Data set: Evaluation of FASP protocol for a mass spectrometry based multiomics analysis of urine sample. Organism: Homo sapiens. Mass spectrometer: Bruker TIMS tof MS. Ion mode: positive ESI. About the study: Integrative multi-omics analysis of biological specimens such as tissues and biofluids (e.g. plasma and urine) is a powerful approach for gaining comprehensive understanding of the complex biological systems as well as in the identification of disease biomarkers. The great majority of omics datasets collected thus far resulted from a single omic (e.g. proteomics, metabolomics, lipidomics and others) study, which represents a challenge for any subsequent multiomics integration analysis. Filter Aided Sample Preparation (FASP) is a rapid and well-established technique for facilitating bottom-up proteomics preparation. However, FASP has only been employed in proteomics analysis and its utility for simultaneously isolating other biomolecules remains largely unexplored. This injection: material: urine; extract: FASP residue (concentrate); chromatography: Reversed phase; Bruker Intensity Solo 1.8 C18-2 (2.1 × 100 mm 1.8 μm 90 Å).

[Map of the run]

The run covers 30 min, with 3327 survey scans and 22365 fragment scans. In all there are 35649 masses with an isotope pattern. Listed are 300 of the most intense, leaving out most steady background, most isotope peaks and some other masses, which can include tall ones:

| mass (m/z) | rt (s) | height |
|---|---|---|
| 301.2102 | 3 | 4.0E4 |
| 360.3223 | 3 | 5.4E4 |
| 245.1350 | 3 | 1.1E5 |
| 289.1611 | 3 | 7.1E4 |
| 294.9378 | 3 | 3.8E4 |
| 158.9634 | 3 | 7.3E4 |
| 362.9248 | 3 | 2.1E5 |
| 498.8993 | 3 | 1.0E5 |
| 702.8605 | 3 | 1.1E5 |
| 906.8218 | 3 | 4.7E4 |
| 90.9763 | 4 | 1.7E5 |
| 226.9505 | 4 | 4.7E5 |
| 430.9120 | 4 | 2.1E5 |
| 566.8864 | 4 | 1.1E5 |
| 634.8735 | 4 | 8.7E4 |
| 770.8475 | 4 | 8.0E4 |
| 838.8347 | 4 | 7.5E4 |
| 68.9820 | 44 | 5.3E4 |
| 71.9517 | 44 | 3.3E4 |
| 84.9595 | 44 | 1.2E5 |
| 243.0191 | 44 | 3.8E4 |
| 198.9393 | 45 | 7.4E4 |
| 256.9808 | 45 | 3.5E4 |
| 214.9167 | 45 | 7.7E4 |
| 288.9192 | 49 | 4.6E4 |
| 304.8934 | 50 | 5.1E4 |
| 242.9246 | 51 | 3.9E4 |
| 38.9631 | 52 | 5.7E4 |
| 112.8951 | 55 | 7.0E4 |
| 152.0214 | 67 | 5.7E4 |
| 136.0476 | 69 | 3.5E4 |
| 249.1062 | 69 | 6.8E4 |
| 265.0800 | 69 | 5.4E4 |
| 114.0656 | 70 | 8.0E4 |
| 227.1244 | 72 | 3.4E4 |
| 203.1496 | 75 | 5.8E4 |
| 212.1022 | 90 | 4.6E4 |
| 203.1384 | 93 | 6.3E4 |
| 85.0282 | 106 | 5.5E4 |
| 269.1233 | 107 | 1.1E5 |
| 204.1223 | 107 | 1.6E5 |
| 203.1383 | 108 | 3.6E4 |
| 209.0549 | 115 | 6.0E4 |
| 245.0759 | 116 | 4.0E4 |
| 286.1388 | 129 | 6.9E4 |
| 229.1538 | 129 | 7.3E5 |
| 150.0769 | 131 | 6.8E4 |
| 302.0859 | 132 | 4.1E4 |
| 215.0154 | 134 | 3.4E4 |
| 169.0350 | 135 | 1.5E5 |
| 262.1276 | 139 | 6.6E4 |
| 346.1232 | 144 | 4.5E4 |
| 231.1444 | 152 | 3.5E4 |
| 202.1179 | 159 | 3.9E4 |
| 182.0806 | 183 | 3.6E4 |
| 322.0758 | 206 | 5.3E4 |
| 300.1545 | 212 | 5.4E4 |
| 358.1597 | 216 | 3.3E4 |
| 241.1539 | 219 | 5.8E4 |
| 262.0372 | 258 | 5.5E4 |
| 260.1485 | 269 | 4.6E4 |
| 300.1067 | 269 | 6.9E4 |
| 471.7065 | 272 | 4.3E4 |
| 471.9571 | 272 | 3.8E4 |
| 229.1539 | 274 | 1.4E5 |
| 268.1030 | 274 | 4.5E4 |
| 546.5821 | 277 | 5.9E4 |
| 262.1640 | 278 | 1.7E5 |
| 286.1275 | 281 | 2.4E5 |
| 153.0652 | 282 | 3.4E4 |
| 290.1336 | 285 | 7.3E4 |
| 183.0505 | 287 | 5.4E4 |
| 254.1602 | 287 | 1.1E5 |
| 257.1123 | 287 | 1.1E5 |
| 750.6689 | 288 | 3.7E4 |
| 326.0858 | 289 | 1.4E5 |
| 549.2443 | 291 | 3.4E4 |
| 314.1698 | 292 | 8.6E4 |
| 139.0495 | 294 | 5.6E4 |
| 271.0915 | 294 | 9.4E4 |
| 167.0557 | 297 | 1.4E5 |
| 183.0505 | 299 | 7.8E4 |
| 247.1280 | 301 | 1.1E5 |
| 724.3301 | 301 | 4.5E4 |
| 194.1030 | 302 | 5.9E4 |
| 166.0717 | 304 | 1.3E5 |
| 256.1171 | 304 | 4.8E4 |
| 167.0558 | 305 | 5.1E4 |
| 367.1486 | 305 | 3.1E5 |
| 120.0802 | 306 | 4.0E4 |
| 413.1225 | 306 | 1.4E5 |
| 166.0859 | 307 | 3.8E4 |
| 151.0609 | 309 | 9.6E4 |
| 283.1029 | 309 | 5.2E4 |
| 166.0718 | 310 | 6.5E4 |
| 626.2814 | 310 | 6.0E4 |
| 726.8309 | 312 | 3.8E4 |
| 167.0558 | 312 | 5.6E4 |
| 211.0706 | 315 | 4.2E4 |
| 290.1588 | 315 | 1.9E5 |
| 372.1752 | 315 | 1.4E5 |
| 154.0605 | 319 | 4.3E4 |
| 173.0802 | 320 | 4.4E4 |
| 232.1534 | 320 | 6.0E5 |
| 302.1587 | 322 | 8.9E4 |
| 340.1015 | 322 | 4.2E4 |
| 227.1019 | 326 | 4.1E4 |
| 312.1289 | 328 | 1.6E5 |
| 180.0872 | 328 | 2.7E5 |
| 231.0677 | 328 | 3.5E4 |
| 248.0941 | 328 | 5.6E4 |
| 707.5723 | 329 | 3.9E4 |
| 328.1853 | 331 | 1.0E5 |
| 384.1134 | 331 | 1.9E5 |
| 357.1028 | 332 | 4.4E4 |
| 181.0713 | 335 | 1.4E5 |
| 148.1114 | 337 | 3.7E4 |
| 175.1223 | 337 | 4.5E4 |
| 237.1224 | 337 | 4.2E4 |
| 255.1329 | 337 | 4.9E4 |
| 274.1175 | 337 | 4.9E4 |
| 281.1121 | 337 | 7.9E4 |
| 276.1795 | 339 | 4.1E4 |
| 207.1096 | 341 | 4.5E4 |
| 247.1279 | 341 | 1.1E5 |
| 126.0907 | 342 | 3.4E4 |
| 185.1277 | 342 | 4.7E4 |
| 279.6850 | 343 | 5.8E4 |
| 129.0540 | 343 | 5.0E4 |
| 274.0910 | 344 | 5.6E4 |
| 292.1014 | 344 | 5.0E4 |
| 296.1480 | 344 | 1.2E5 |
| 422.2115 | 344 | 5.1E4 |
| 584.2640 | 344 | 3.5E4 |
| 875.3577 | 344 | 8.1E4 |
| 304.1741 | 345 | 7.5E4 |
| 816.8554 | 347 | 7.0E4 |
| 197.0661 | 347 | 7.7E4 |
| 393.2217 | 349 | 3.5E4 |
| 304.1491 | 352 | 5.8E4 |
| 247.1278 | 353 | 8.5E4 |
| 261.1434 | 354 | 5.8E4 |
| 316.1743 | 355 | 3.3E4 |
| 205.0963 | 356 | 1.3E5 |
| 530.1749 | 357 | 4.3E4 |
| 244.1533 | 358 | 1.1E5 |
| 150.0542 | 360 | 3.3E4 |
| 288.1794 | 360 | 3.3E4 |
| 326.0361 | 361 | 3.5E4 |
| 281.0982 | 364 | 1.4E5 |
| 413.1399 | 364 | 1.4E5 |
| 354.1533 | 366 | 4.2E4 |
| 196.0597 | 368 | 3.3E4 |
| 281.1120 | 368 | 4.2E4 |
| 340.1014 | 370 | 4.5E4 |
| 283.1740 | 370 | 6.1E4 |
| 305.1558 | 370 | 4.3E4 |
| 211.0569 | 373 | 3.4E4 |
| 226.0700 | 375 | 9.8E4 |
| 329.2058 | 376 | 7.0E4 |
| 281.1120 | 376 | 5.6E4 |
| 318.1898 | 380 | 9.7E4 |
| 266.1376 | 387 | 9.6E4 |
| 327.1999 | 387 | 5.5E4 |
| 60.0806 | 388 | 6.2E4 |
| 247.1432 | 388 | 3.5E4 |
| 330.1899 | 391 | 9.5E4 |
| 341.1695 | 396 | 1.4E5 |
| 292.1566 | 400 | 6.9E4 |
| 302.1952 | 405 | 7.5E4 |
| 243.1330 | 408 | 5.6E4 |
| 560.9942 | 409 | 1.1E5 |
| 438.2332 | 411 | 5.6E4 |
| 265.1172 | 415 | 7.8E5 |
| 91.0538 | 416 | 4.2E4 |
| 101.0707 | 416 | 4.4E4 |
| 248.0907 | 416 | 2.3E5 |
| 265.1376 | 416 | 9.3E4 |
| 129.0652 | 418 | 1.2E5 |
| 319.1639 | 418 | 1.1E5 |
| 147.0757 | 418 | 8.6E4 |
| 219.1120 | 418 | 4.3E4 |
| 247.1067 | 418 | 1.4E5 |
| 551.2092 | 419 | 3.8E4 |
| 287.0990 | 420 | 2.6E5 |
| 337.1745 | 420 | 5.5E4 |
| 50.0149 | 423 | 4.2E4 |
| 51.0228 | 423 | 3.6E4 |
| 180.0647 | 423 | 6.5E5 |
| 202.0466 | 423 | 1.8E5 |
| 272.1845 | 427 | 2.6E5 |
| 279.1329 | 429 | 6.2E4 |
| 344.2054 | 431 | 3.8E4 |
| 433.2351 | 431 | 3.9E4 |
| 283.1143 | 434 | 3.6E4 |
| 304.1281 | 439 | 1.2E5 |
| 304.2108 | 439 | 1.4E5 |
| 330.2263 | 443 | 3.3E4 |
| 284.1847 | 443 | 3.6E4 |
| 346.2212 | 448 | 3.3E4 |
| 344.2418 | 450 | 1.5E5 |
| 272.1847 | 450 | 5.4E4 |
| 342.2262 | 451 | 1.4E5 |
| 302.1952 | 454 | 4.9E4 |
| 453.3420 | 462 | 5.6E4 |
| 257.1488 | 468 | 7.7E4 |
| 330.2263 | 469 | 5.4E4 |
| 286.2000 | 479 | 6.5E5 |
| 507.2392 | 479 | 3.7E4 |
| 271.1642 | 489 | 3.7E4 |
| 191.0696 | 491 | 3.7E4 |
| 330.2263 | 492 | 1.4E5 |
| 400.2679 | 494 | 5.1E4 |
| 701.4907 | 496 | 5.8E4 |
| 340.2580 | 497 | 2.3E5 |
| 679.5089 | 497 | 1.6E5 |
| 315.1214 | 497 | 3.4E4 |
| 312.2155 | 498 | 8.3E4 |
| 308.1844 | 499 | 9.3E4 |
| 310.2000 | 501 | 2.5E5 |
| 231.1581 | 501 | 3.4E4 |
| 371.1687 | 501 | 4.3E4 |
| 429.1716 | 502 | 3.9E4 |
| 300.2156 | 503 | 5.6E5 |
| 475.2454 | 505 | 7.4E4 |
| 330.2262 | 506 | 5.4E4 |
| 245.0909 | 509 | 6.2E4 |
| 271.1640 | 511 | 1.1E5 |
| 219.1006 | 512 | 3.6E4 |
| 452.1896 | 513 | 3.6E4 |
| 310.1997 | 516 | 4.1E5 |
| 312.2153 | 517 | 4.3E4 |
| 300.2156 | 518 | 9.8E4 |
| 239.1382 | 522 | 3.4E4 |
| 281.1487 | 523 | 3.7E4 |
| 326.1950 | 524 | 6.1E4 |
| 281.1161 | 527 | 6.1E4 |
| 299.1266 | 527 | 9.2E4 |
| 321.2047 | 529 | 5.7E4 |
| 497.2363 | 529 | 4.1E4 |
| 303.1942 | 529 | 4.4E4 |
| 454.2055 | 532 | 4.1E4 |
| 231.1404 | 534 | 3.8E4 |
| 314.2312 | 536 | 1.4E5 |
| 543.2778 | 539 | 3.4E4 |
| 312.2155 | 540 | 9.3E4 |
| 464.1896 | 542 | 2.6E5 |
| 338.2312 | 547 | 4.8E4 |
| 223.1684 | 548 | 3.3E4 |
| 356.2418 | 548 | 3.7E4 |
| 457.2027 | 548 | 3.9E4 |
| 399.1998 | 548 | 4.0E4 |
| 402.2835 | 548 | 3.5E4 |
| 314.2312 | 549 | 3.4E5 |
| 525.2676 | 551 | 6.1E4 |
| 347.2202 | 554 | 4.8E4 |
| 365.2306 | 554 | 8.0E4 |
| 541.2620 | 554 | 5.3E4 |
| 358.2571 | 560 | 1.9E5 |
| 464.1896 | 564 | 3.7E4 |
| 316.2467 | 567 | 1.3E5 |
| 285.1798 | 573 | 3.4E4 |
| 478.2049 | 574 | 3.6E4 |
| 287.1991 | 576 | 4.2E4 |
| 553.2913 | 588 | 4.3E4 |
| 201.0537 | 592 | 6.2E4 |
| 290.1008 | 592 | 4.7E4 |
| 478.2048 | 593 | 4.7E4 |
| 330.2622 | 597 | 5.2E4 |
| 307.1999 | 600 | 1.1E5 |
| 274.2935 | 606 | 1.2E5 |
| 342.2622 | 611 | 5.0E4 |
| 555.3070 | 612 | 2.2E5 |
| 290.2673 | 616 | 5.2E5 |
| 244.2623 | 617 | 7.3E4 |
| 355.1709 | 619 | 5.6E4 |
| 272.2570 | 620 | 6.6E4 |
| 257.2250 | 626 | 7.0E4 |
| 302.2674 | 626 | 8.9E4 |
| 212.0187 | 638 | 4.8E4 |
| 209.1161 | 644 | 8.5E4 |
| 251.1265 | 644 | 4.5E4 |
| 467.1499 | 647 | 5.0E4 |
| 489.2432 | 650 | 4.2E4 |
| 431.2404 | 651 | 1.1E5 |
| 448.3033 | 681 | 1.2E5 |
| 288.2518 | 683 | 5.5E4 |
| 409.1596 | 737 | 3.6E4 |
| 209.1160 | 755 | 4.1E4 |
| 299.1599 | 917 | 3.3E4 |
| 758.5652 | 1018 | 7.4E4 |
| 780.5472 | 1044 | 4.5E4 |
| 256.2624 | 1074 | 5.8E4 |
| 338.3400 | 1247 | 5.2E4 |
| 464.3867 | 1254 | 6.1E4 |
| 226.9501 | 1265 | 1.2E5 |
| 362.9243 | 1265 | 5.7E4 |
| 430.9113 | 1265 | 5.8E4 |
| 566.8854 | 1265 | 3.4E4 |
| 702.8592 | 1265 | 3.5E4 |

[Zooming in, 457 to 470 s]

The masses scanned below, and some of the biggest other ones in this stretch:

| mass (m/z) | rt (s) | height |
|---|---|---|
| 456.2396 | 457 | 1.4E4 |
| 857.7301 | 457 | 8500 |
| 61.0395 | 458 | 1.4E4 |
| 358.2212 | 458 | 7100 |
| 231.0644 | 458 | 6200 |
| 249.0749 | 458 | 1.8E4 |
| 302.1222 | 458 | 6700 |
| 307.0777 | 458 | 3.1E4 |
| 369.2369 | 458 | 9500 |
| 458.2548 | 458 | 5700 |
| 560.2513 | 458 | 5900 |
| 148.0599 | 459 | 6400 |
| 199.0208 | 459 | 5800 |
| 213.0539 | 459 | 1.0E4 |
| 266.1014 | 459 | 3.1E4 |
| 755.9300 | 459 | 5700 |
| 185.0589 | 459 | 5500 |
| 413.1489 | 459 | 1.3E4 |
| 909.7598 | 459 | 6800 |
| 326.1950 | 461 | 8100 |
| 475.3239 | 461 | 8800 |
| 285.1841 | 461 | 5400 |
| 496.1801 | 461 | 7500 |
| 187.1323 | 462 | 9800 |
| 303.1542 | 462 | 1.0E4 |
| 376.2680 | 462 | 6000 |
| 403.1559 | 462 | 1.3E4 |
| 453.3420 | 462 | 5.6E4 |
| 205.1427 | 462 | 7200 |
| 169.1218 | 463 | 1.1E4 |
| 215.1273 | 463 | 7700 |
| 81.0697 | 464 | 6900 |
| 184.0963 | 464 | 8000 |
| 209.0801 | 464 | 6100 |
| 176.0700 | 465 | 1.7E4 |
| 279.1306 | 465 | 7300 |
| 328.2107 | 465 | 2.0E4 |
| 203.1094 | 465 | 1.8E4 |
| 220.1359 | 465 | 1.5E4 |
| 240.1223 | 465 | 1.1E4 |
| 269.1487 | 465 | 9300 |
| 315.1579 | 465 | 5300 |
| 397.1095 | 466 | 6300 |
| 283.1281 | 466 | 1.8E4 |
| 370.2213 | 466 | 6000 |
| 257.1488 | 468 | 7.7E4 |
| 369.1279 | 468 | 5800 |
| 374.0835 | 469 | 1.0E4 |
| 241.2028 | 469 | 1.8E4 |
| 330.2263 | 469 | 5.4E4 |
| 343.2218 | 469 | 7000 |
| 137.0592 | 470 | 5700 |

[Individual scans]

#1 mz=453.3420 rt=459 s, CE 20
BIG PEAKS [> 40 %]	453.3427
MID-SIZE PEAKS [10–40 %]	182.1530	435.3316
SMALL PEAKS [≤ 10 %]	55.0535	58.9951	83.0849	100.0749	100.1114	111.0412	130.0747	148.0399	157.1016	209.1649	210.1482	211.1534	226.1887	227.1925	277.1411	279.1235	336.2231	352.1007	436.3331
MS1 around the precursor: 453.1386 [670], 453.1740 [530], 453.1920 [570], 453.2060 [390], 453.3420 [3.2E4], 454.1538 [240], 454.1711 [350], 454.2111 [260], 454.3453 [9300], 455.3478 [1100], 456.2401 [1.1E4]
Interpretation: Losses from the precursor: H2O to 435.3316. By mass alone: 100.1114 C6H14N+, 83.0849 C6H11+, 55.0535 C4H7+. Candidate ion formulas, none certain: C24H45N4O4+, score 0.40. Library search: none.

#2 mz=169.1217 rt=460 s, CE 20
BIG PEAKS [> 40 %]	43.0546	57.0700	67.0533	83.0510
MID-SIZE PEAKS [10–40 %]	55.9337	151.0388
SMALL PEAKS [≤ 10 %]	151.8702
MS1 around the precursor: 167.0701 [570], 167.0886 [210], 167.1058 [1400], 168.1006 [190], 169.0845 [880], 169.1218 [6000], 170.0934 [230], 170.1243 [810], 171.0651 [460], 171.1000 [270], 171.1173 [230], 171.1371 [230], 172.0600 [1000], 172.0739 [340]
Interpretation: Ion formula C10H17O2+; adduct and structure open. (p = 1.00).
Fragment ions:
  43.0546: C3H7+
  57.0700: C4H9+
  67.0533: C5H7+

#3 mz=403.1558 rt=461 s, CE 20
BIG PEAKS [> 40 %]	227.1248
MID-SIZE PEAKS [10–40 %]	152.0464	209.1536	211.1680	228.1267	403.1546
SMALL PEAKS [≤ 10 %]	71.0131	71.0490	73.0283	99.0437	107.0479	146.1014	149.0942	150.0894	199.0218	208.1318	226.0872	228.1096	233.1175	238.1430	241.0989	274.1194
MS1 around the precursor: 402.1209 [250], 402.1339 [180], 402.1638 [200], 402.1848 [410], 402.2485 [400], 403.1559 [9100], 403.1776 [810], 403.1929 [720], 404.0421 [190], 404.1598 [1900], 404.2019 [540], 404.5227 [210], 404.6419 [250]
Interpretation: Tentative composition C16H28NaO10+. (p = 0.56).
Fragment ions:
  71.0131: C3H3O2+
  71.0490: C4H7O+
  73.0283: C3H5O2+
  99.0437: C5H7O2+
  107.0479: C7H7O+
  152.0464: C8H8O3+•
  209.1536: C13H21O2+
  211.1680: C13H23O2+
  227.1248: C10H20NaO4+
  403.1546: precursor

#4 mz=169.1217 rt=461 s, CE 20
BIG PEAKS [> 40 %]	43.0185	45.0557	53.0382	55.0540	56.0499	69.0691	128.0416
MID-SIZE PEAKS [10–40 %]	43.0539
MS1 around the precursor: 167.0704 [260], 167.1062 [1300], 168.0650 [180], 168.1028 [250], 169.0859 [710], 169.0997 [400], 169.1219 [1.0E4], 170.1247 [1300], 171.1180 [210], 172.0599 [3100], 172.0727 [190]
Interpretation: Ion formula C10H17O2+; adduct and structure open. (p = 0.94).
Fragment ions:
  43.0185: C2H3O+
  43.0539: C3H7+
  53.0382: C4H5+
  55.0540: C4H7+
  69.0691: C5H9+

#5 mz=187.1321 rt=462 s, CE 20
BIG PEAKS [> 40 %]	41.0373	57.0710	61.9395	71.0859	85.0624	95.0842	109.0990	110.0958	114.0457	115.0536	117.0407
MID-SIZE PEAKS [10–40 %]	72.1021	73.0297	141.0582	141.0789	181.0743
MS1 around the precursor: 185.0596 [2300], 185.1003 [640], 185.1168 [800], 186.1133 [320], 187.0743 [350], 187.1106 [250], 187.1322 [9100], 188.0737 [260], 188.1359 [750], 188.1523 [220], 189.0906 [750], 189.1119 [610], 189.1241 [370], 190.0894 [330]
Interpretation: Tentative composition C10H19O3+. This scan alone may not settle the call. Much of the strong signal is not assigned to this ion.

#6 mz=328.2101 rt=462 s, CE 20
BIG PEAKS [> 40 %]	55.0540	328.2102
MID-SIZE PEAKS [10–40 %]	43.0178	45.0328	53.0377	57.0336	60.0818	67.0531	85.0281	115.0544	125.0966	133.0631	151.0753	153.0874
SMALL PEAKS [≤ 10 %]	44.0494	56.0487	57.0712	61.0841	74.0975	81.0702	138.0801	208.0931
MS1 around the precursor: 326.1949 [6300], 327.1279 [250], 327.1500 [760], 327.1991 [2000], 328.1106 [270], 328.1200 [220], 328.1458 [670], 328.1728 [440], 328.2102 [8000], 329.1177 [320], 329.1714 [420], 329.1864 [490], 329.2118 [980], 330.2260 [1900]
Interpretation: [M+H]+ of CAR 10:2;O, C17H29NO5 (rule-based lipid annotation).
Fragment ions:
  43.0178: C2H3O+
  44.0494: C2H6N+
  45.0328: C2H5O+
  53.0377: C4H5+
  55.0540: C4H7+
  56.0487: C3H6N+
  57.0336: C3H5O+
  67.0531: C5H7+
  81.0702: C6H9+
  85.0281: C4H5O2+
  115.0544: C9H7+
  151.0753: C9H11O2+
  328.2102: precursor

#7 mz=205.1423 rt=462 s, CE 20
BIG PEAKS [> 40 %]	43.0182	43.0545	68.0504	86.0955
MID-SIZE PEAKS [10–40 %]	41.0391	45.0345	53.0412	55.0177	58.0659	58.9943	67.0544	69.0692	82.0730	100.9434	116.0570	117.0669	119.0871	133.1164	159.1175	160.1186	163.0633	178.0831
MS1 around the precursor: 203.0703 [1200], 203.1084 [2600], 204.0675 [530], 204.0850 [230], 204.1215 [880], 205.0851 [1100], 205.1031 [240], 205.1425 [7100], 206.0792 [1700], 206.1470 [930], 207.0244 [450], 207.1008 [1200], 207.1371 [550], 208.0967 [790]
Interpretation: By mass alone: 86.0955 C5H12N+, 69.0692 C5H9+, 43.0545 C3H7+, 43.0182 C2H3O+. No confident formula. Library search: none.

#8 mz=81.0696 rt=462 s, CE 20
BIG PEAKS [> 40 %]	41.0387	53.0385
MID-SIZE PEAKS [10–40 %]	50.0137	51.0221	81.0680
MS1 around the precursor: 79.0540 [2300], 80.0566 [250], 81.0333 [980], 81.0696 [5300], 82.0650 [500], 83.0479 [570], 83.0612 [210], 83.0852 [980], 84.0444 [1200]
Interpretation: Appears at about the same time as scan 6, which has this ion among its fragments, so it may be a piece broken off in the ion source. Going by this scan only: Ion formula C6H9+; adduct and structure open. (p = 0.91).
Fragment ions:
  41.0387: C3H5+ (loss of C3H4)
  51.0221: C4H3+ (loss of C2H6)
  53.0385: C4H5+ (loss of C2H4)

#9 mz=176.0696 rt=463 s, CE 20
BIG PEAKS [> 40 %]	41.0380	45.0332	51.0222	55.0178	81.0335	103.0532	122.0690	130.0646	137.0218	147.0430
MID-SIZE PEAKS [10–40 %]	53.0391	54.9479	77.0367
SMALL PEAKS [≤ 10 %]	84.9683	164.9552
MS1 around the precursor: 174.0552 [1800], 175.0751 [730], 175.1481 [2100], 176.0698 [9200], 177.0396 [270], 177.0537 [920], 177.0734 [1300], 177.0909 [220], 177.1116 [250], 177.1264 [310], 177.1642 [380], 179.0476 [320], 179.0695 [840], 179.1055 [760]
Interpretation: Ion formula C10H10NO2+; adduct and structure open. (p = 0.92).
Structure candidates for C10H9NO2 [M+H]+, most likely first:
  11% 5-Hydroxyindoleacetaldehyde, O=CCc1c[nH]c2ccc(O)cc12
  4% 2-Methylquinoline-3,4-diol, Cc1nc2ccccc2c(O)c1O
  3% 1,3-oxazol-4-yl(phenyl)methanol, OC(c1ccccc1)c1cocn1
  82% none of these
Fragment ions:
  41.0380: C3H5+
  45.0332: C2H5O+
  51.0222: C4H3+
  53.0391: C4H5+
  55.0178: C3H3O+
  81.0335: C5H5O+ (loss of C5H5NO)
  103.0532: C8H7+ (loss of C2H3NO2)
  130.0646: C9H8N+ (loss of CH2O2)
  147.0430: C9H7O2+ (loss of CH3N)

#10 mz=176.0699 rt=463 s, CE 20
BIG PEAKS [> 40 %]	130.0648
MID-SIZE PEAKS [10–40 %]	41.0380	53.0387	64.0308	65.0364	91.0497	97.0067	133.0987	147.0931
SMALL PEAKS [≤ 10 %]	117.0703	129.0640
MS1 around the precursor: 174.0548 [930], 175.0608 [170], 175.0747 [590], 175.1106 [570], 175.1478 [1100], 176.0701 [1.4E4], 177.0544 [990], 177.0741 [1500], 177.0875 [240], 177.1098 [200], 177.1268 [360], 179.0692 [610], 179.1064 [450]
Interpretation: Ion formula C10H10NO2+; adduct and structure open. (p = 0.95).
Structure candidates for C10H9NO2 [M+H]+, most likely first:
  17% Indole-3-acetic acid, O=C(O)Cc1c[nH]c2ccccc12
  83% none of these
Fragment ions:
  41.0380: C3H5+
  53.0387: C4H5+
  64.0308: C5H4+•
  117.0703: C9H9+ (loss of CHNO2)
  130.0648: C9H8N+ (loss of CH2O2)

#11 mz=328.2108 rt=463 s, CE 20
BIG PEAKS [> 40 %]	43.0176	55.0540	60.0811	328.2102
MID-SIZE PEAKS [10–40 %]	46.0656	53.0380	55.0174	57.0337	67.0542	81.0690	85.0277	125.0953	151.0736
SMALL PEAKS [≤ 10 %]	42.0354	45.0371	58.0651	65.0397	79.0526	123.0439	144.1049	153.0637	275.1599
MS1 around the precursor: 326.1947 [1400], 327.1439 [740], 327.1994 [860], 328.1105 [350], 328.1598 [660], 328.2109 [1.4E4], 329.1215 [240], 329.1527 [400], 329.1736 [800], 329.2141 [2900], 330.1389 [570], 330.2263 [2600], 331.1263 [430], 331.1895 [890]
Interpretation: Ion formula C17H30NO5+; adduct and structure open. (p = 0.99).
Fragment ions:
  43.0176: C2H3O+
  46.0656: C2H8N+
  53.0380: C4H5+
  55.0174: C3H3O+
  55.0540: C4H7+
  57.0337: C3H5O+
  58.0651: C3H8N+
  60.0811: C3H10N+
  67.0542: C5H7+
  81.0690: C6H9+
  85.0277: C4H5O2+
  123.0439: C7H7O2+
  125.0953: C8H13O+
  328.2102: precursor

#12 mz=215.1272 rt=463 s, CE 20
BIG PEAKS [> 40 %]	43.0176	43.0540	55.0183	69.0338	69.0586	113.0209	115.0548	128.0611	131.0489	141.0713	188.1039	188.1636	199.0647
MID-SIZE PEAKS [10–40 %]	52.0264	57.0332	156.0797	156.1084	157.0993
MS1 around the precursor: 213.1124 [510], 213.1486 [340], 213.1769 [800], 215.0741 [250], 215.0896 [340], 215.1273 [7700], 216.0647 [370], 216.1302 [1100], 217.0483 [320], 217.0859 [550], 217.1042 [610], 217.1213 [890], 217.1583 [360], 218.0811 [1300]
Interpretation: By mass alone: 156.0797 C11H10N+, 69.0338 C4H5O+, 57.0332 C3H5O+, 43.0540 C3H7+, 43.0176 C2H3O+. No confident formula. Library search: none.

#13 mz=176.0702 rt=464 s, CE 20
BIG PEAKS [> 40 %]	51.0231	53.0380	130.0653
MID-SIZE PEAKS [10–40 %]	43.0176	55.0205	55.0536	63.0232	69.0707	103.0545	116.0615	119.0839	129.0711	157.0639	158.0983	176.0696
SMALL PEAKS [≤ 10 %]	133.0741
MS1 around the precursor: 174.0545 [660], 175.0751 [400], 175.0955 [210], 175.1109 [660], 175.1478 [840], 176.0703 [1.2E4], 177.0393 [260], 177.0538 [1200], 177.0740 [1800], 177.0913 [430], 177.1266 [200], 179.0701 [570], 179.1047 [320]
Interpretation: Tentative composition C10H10NO2+. (p = 0.75).
Fragment ions:
  43.0176: C2H3O+
  51.0231: C4H3+
  53.0380: C4H5+
  55.0536: C4H7+
  63.0232: C5H3+
  103.0545: C8H7+ (loss of C2H3NO2)
  116.0615: C9H8+•
  130.0653: C9H8N+ (loss of CH2O2)
  176.0696: precursor

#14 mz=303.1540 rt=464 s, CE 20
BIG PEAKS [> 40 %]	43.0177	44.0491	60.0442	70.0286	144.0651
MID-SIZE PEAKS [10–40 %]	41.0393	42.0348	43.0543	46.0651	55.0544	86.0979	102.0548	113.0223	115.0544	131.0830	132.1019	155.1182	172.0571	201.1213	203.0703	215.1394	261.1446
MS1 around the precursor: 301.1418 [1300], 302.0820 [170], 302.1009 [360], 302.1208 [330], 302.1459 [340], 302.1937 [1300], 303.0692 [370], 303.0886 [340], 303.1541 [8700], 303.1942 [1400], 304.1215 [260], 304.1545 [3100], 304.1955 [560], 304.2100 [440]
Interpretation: Losses from the precursor: C2H2O to 261.1446. By mass alone: 144.0651 C6H10NO3+, 132.1019 C6H14NO2+, 113.0223 C5H5O3+, 102.0548 C4H8NO2+, 70.0286 C3H4NO+, 60.0442 C2H6NO+, 55.0544 C4H7+, 46.0651 C2H8N+, 44.0491 C2H6N+, 43.0543 C3H7+, 43.0177 C2H3O+. No confident formula. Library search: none.

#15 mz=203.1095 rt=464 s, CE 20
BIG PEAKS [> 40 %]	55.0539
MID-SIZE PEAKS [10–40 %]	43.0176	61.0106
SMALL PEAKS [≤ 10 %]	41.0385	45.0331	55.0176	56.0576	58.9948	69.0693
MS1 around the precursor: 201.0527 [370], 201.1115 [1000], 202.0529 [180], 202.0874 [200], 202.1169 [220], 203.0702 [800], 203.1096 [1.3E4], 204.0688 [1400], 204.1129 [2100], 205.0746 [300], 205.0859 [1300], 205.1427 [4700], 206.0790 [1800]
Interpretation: Tentative composition C10H19O2S+. The call may need more than this one scan. (p = 0.83).
Fragment ions:
  41.0385: C3H5+
  43.0176: C2H3O+
  45.0331: C2H5O+
  55.0176: C3H3O+
  55.0539: C4H7+
  58.9948: C2H3S+
  61.0106: C2H5S+
  69.0693: C5H9+

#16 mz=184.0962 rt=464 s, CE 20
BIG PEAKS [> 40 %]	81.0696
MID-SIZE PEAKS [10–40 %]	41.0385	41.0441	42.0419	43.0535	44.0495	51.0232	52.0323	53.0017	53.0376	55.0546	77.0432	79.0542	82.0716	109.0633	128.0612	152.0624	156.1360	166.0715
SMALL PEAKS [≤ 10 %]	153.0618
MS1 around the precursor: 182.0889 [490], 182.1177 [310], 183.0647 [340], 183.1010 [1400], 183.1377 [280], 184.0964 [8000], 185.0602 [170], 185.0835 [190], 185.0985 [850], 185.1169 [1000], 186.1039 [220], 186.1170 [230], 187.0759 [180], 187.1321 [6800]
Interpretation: Tentative composition C9H14NO3+. (p = 0.78).
Fragment ions:
  41.0385: C3H5+
  43.0535: C3H7+
  44.0495: C2H6N+
  51.0232: C4H3+
  53.0017: C3HO+
  53.0376: C4H5+
  55.0546: C4H7+
  79.0542: C6H7+
  81.0696: C6H9+

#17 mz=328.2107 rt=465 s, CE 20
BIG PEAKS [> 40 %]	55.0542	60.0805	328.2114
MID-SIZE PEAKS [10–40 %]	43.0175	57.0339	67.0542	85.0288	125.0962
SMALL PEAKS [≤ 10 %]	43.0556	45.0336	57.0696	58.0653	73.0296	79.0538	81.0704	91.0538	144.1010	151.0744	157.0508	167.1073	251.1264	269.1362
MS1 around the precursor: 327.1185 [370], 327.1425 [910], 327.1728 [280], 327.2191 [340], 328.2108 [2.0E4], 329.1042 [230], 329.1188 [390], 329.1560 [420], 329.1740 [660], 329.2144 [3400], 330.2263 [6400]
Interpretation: CAR 10:2;O, C17H29NO5, [M+H]+; acylcarnitine by its class-specific fragments.
Fragment ions:
  43.0175: C2H3O+
  45.0336: C2H5O+
  55.0542: C4H7+
  57.0339: C3H5O+
  57.0696: C4H9+
  58.0653: C3H8N+
  60.0805: C3H10N+
  67.0542: C5H7+
  79.0538: C6H7+
  81.0704: C6H9+
  85.0288: C4H5O2+
  91.0538: C7H7+
  125.0962: C8H13O+
  144.1010: C7H14NO2+
  151.0744: C9H11O2+
  251.1264: C14H19O4+
  269.1362: C14H21O5+ (loss of C3H9N)
  328.2114: precursor

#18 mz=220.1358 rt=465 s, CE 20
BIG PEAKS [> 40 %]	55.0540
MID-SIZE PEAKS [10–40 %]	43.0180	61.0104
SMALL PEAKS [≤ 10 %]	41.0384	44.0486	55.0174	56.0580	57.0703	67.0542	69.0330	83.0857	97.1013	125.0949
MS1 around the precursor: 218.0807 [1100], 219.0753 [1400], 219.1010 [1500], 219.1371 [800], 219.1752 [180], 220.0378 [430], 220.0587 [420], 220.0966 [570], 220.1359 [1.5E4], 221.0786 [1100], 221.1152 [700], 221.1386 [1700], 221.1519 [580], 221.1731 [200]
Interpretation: Tentative composition C10H22NO2S+. (p = 0.69).
Fragment ions:
  41.0384: C3H5+
  43.0180: C2H3O+
  44.0486: C2H6N+
  55.0174: C3H3O+
  55.0540: C4H7+
  57.0703: C4H9+
  61.0104: C2H5S+
  67.0542: C5H7+
  69.0330: C4H5O+
  83.0857: C6H11+
  97.1013: C7H13+
  125.0949: C8H13O+

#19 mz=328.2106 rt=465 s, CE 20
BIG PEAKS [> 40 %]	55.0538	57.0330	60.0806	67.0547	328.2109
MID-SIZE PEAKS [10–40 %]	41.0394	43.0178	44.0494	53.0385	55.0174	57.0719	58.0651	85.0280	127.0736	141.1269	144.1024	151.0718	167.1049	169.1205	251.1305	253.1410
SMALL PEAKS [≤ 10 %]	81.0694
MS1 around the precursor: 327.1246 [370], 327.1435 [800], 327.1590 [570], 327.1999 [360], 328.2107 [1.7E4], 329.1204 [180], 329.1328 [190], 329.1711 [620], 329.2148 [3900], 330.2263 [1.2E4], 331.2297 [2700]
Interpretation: [M+H]+ of CAR 10:2;O, C17H29NO5 (rule-based lipid annotation). Only the carbons, unsaturation and extra oxygens of the chain are known.
Fragment ions:
  43.0178: C2H3O+
  44.0494: C2H6N+
  53.0385: C4H5+
  55.0174: C3H3O+
  55.0538: C4H7+
  57.0330: C3H5O+
  58.0651: C3H8N+
  60.0806: C3H10N+
  67.0547: C5H7+
  81.0694: C6H9+
  85.0280: C4H5O2+
  141.1269: C9H17O+
  328.2109: precursor

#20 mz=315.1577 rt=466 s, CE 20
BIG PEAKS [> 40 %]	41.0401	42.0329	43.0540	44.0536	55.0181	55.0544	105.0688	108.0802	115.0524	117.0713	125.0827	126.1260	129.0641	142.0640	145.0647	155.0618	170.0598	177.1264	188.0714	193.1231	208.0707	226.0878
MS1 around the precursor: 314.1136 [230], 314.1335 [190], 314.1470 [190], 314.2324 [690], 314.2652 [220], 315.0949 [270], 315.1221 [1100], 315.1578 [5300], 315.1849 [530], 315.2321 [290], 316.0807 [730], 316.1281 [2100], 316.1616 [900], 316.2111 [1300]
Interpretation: Tentative composition C19H23O4+. Much of the strong signal is not assigned to this ion.

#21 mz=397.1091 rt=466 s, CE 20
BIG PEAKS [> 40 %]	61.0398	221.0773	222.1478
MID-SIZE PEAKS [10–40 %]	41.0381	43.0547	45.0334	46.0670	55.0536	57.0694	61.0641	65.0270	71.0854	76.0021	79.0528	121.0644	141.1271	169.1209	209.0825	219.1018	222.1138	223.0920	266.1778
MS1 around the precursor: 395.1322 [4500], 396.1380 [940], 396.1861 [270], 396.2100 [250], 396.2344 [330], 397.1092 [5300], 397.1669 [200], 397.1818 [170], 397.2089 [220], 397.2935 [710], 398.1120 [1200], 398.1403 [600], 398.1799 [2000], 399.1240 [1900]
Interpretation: Losses from the precursor: C6H8O6 to 221.0773. By mass alone: 141.1271 C9H17O+, 121.0644 C8H9O+, 71.0854 C5H11+, 61.0641 C3H9O+, 57.0694 C4H9+, 55.0536 C4H7+, 45.0334 C2H5O+, 41.0381 C3H5+. No confident formula. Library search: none.

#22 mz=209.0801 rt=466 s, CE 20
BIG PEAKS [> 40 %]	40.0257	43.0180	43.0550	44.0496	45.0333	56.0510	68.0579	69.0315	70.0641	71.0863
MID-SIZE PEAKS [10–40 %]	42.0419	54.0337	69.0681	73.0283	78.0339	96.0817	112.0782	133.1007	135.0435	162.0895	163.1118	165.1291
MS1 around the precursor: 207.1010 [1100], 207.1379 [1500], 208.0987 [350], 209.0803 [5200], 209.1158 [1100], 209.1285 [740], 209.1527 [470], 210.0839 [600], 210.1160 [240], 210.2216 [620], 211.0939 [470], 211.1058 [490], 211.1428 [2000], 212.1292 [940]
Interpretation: By mass alone: 133.1007 C10H13+, 78.0339 C5H4N+, 73.0283 C3H5O2+, 54.0337 C3H4N+, 45.0333 C2H5O+, 44.0496 C2H6N+, 43.0180 C2H3O+. No confident formula. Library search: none.

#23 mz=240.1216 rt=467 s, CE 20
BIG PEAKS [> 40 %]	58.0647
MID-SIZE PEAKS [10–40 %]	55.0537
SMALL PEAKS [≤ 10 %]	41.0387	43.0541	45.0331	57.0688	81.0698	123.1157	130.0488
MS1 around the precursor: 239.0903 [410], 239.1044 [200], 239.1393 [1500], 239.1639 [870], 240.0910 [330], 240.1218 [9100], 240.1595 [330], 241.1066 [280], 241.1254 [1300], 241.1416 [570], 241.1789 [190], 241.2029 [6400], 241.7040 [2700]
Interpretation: Tentative composition C12H18NO4+. This scan alone may not settle the call. (p = 0.77).
Fragment ions:
  41.0387: C3H5+
  43.0541: C3H7+
  45.0331: C2H5O+
  55.0537: C4H7+
  57.0688: C4H9+
  58.0647: C3H8N+
  81.0698: C6H9+
  123.1157: C9H15+
  130.0488: C5H8NO3+

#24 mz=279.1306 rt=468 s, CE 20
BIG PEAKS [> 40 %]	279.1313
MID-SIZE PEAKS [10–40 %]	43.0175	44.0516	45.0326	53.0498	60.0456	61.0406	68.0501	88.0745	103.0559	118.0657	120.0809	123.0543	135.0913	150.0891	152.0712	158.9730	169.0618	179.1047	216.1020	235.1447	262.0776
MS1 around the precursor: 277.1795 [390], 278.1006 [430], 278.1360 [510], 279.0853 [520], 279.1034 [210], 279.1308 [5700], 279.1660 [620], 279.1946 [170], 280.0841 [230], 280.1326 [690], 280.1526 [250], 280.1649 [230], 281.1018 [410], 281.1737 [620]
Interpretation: Ion formula C12H20N2NaO4+; adduct and structure open. This ion alone may not settle the call.

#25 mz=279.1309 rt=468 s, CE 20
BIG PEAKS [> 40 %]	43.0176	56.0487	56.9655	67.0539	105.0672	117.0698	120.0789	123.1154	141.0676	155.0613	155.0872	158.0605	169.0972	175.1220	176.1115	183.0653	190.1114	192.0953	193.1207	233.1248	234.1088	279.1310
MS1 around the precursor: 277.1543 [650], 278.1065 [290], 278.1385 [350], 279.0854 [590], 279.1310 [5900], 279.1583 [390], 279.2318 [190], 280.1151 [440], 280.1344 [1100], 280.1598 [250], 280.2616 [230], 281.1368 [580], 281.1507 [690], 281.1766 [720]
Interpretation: Ion formula C12H20N2NaO4+; adduct and structure open. (p = 0.92). Class: Carboxylic acids and derivatives. This ion alone may not settle the call.
Fragment ions:
  43.0176: C2H3O+
  56.0487: C3H6N+
  67.0539: C5H7+
  117.0698: C9H9+
  123.1154: C9H15+
  175.1220: C11H15N2+
  183.0653: C9H11O4+ (loss of C3H9N2Na)
  193.1207: C12H17O2+ (loss of H3N2NaO2)
  233.1248: C11H18N2NaO2+ (loss of CH2O2)
  234.1088: C11H17NNaO3+ (loss of CH3NO)
  279.1310: precursor

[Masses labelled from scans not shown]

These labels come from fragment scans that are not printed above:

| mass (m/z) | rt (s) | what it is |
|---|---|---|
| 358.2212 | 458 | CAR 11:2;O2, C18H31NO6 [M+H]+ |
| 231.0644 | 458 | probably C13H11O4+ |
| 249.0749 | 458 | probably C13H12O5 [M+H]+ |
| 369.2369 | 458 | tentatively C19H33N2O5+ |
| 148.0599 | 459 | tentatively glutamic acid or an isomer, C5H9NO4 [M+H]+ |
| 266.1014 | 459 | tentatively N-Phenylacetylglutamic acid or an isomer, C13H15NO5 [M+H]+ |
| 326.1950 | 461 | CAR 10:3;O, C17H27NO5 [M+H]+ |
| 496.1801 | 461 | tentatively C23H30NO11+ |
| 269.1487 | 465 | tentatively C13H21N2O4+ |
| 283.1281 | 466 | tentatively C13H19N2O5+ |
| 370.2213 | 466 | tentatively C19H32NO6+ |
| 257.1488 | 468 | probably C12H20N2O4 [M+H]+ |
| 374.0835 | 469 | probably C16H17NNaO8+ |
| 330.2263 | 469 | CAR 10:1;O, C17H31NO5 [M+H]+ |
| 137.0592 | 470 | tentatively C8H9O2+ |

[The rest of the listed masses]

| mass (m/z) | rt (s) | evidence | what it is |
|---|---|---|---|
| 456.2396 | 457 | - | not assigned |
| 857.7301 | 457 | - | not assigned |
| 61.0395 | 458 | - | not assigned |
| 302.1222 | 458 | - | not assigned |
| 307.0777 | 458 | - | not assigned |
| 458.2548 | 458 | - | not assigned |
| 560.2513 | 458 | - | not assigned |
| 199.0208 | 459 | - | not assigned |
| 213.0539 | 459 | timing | probably [M+H-2H2O]+ of the molecule that gives 249.0749 (C13H12O5) |
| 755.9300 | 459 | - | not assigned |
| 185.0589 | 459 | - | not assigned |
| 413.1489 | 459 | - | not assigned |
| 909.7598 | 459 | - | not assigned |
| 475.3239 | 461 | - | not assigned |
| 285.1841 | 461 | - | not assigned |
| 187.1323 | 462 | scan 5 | tentatively C10H19O3+ (the spectrum may be mixed) |
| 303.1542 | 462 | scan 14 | not assigned |
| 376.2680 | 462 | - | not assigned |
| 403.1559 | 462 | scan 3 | tentatively C16H28NaO10+ |
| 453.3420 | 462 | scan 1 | not assigned |
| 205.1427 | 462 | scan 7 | not assigned |
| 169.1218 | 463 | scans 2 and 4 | C10H17O2+ |
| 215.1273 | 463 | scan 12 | not assigned |
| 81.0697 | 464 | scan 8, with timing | C6H9+, probably an in-source fragment of the molecule that gives 328.2107 (CAR 10:2;O) |
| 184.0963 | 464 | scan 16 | tentatively C9H14NO3+ |
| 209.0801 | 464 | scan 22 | not assigned |
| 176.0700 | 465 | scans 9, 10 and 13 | C10H10NO2+ |
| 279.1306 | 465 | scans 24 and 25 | probably C12H20N2NaO4+ |
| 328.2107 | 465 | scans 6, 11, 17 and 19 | CAR 10:2;O, C17H29NO5 [M+H]+ |
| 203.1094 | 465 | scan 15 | tentatively C10H19O2S+ |
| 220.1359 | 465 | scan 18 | tentatively C10H22NO2S+ |
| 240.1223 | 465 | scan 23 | tentatively C12H18NO4+ |
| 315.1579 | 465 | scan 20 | tentatively C19H23O4+ (the spectrum may be mixed) |
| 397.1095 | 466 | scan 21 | not assigned |
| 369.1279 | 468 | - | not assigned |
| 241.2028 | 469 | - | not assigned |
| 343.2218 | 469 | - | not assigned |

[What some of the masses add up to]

- At 458 s, 2 masses probably come from one molecule, C13H12O5: 249.0749 [M+H]+ and 213.0539 [M+H-2H2O]+.
- At 465 s, 2 masses probably come from one molecule, CAR 10:2;O (C17H29NO5): 328.2107 [M+H]+ and 81.0697 fragment.